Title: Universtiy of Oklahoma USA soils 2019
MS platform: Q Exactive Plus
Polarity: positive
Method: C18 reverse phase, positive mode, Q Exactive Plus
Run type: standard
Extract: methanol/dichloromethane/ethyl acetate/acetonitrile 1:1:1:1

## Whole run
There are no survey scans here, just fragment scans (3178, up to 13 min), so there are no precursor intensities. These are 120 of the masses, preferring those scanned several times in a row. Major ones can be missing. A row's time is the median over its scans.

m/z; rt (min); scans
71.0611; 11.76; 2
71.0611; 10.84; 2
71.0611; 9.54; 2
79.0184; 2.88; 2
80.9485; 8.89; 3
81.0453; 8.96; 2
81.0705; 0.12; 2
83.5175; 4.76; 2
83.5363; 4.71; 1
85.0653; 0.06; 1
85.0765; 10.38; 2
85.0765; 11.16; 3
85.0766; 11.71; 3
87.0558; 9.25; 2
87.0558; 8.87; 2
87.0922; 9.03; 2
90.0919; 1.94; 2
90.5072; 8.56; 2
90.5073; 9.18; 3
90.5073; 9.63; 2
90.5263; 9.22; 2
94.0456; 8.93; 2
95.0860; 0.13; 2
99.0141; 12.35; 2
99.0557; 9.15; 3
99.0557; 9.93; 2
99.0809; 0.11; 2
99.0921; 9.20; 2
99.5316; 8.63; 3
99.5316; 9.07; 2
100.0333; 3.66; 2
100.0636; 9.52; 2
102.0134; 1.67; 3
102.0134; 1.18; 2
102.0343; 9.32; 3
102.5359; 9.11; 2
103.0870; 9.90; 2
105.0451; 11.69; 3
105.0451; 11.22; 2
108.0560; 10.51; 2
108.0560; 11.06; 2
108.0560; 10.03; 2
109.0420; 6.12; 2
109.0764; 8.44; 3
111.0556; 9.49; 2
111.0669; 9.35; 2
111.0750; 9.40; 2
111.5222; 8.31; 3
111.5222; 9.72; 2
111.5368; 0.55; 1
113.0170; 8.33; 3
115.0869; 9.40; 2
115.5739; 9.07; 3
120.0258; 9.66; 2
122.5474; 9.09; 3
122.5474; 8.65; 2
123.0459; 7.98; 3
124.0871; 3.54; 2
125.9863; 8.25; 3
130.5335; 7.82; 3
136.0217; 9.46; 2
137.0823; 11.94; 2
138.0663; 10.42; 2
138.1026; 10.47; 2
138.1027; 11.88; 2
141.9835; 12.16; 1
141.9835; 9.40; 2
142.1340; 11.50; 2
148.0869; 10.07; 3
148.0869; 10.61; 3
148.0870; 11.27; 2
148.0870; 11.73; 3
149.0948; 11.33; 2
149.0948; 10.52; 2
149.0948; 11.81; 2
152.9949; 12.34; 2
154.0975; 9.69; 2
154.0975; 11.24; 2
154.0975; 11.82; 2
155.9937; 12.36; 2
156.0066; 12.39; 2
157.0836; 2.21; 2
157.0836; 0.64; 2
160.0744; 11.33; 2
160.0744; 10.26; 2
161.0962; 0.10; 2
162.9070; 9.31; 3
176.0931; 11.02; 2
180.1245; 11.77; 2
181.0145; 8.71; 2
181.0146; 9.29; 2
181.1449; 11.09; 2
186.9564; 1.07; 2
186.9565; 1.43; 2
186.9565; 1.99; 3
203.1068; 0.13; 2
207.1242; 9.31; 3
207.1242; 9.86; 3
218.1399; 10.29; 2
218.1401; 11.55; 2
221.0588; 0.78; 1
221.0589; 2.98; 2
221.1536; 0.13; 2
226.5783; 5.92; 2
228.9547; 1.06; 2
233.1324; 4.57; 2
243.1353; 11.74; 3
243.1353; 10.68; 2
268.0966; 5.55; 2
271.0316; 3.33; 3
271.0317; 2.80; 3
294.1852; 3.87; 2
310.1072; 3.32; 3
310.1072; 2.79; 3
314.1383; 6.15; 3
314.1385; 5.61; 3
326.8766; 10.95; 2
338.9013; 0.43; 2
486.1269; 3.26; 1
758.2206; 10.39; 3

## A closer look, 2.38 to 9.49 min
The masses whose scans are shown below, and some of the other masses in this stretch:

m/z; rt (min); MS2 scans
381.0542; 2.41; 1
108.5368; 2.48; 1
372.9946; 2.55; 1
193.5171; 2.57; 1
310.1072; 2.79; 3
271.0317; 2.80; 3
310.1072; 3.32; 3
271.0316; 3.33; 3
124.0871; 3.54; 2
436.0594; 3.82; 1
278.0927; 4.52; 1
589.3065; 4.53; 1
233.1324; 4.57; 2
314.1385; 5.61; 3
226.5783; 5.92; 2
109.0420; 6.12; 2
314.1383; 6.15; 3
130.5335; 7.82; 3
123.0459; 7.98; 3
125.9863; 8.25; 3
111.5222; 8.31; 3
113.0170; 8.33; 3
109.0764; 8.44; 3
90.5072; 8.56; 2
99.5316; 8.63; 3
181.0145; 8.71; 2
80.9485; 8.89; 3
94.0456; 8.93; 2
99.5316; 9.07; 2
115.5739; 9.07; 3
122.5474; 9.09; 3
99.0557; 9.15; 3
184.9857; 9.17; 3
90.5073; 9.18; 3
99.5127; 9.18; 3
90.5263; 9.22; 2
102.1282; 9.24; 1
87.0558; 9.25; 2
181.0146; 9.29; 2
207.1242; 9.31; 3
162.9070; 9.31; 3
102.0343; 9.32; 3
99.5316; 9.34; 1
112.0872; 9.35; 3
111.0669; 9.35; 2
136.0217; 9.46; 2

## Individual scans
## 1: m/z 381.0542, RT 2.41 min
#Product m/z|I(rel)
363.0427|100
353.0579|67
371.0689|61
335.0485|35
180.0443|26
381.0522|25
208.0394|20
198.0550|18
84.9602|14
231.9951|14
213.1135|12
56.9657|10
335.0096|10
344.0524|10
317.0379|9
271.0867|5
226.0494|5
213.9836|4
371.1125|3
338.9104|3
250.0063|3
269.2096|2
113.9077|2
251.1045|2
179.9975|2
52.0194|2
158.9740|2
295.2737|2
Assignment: Tentative composition C19H13N2O5S+.
Peak formulas, by exact mass: 381.0522 = C19H13N2O5S+ precursor; 363.0427 = C19H11N2O4S+ (loss of H2O); 335.0485 = C18H11N2O3S+ (loss of CH2O2); 271.0867 = C18H11N2O+ (loss of CH2O4S); 226.0494 = C13H8NO3+ (loss of C6H5NO2S); 198.0550 = C12H8NO2+ (loss of C7H5NO3S)

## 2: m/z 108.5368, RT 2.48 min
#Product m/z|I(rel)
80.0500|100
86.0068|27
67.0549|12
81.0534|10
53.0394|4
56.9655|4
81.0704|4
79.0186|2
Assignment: Formula: undetermined. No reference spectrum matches.

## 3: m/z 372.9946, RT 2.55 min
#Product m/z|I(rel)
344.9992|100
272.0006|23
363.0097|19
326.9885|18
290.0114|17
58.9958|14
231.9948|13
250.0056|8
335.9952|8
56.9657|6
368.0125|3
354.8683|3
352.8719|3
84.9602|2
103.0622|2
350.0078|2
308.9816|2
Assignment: Neutral losses: CO to 344.9992, CH2O2 to 326.9885. Tentative formulas, best first: C16H9N2O5S2+ 0.34. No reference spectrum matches.

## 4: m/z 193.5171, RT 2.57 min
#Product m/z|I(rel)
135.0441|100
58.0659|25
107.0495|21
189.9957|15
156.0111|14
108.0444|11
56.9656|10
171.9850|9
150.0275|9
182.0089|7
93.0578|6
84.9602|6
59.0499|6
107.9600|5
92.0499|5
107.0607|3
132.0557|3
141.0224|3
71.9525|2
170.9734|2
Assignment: Formula: undetermined. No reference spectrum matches.

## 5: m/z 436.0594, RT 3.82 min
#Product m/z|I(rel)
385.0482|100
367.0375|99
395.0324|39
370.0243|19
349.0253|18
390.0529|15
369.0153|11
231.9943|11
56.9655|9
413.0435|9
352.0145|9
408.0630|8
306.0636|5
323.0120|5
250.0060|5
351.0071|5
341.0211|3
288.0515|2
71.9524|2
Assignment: Tentative formulas, best first: C12H22NO12S2+ 0.20. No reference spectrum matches.

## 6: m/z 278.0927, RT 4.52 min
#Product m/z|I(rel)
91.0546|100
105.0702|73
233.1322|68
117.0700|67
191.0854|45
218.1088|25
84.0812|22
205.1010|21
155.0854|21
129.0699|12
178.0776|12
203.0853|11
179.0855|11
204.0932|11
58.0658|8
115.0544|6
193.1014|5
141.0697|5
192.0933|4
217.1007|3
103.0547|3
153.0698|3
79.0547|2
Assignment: Neutral losses: C2H2O3 to 204.0932. By mass alone: 155.0854 C12H11+, 129.0699 C10H9+, 117.0700 C9H9+, 115.0544 C9H7+, 105.0702 C8H9+, 91.0546 C7H7+, 84.0812 C5H10N+, 58.0658 C3H8N+. Formula: undetermined. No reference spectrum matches.

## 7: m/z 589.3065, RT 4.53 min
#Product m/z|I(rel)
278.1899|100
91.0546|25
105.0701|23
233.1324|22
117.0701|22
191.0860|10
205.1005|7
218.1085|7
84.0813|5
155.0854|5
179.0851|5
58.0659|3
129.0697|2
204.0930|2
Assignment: By mass alone: 117.0701 C9H9+, 105.0701 C8H9+, 91.0546 C7H7+. Tentative formulas, best first: C38H41N2O4+ 0.22. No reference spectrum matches.

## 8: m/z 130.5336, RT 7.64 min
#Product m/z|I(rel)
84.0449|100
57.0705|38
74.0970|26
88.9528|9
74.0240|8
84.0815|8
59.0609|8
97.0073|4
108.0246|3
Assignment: Formula: undetermined. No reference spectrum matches.

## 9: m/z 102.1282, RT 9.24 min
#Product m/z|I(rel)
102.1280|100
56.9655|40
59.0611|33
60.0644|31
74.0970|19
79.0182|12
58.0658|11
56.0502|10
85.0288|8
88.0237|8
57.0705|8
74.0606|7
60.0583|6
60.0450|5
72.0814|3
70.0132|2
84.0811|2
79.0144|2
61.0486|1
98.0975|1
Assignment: Tentative composition C6H16N+.

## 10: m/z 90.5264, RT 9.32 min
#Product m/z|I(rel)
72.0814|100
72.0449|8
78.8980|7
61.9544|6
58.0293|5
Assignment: Formula: undetermined. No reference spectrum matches.

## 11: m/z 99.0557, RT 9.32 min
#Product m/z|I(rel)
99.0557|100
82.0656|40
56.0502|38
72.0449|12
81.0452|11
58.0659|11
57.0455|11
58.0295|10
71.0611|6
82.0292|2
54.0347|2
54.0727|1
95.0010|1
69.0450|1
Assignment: Ion C4H7N2O+, likely [M+H]+ of C4H6N2O; structure open.
Peak formulas, by exact mass: 99.0557 = C4H7N2O+ precursor; 82.0292 = C4H4NO+ (loss of NH3); 81.0452 = C4H5N2+ (loss of H2O); 72.0449 = C3H6NO+ (loss of HCN); 71.0611 = C3H7N2+ (loss of CO); 58.0295 = C2H4NO+ (loss of C2H3N); 57.0455 = C2H5N2+ (loss of C2H2O); 56.0502 = C3H6N+ (loss of HNCO)

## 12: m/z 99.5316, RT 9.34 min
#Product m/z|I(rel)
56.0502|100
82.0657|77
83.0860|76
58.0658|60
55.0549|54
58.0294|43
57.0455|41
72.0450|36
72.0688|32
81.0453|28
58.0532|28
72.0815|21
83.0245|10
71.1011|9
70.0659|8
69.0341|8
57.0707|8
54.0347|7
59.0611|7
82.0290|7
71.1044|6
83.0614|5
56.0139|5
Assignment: Formula: undetermined. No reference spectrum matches.

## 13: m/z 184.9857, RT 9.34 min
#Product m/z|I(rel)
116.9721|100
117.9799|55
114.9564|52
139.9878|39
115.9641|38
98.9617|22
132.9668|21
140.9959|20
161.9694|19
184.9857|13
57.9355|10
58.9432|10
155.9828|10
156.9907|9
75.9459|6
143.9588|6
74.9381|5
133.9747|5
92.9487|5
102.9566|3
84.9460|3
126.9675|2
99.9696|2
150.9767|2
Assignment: Likely inorganic or metal-containing ion.

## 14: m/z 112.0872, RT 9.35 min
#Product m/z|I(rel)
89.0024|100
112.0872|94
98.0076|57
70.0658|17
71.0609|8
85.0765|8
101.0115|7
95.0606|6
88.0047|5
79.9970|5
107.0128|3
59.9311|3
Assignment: Ion C5H10N3+, likely [M+H]+ of C5H9N3; structure open.

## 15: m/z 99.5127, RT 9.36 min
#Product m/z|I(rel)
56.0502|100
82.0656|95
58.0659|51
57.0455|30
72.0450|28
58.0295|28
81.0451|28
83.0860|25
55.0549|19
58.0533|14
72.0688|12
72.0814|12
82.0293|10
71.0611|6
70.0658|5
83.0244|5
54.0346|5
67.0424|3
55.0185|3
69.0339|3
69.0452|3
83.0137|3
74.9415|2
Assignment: Formula: undetermined. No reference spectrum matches.

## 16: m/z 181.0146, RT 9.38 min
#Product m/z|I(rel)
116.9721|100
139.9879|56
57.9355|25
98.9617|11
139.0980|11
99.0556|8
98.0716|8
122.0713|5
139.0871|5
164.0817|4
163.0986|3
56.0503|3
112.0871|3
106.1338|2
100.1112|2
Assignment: Likely inorganic or metal-containing ion.

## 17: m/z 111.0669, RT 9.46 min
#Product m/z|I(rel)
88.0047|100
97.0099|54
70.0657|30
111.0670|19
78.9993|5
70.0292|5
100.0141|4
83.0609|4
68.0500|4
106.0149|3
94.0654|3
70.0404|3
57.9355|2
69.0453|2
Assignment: Tentative composition C4H7N4+. This spectrum alone may not be enough to confirm it. Some main peaks are unassigned, so the spectrum may be mixed.

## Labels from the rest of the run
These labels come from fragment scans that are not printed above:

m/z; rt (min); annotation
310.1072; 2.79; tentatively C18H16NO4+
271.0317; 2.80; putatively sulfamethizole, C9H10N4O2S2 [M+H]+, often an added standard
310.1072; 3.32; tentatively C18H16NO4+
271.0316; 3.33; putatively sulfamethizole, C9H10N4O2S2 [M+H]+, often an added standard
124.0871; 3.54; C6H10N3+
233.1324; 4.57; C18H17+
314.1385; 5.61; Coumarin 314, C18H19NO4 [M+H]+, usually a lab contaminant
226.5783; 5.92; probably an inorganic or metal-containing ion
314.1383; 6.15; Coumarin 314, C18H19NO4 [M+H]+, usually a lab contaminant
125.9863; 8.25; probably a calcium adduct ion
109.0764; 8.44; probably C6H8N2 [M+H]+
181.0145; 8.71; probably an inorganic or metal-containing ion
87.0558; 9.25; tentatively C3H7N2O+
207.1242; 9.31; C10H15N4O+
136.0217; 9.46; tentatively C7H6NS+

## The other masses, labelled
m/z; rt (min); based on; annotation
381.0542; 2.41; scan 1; tentatively C19H13N2O5S+
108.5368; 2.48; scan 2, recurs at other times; unassigned (perhaps background, or a peak's tail)
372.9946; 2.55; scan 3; unassigned
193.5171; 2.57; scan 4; unassigned
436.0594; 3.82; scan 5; unassigned
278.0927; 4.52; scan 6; unassigned
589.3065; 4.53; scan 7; unassigned
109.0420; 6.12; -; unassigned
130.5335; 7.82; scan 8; unassigned
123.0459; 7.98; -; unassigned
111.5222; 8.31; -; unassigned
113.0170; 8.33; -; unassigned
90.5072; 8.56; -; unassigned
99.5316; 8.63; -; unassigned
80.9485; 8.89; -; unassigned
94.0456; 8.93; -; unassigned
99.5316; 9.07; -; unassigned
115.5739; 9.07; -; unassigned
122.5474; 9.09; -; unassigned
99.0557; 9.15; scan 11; probably C4H6N2O [M+H]+
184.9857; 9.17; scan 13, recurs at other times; probably an inorganic or metal-containing ion (perhaps background, or a peak's tail)
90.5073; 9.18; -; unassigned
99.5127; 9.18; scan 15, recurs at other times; unassigned (perhaps background, or a peak's tail)
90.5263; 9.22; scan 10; unassigned
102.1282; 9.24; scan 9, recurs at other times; tentatively C6H16N+ (perhaps background, or a peak's tail)
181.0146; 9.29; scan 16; probably an inorganic or metal-containing ion
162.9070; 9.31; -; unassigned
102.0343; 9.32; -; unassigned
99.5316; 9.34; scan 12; unassigned
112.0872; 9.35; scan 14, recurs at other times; probably C5H9N3 [M+H]+ (perhaps background, or a peak's tail)
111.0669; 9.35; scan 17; tentatively C4H7N4+ (the spectrum may be mixed)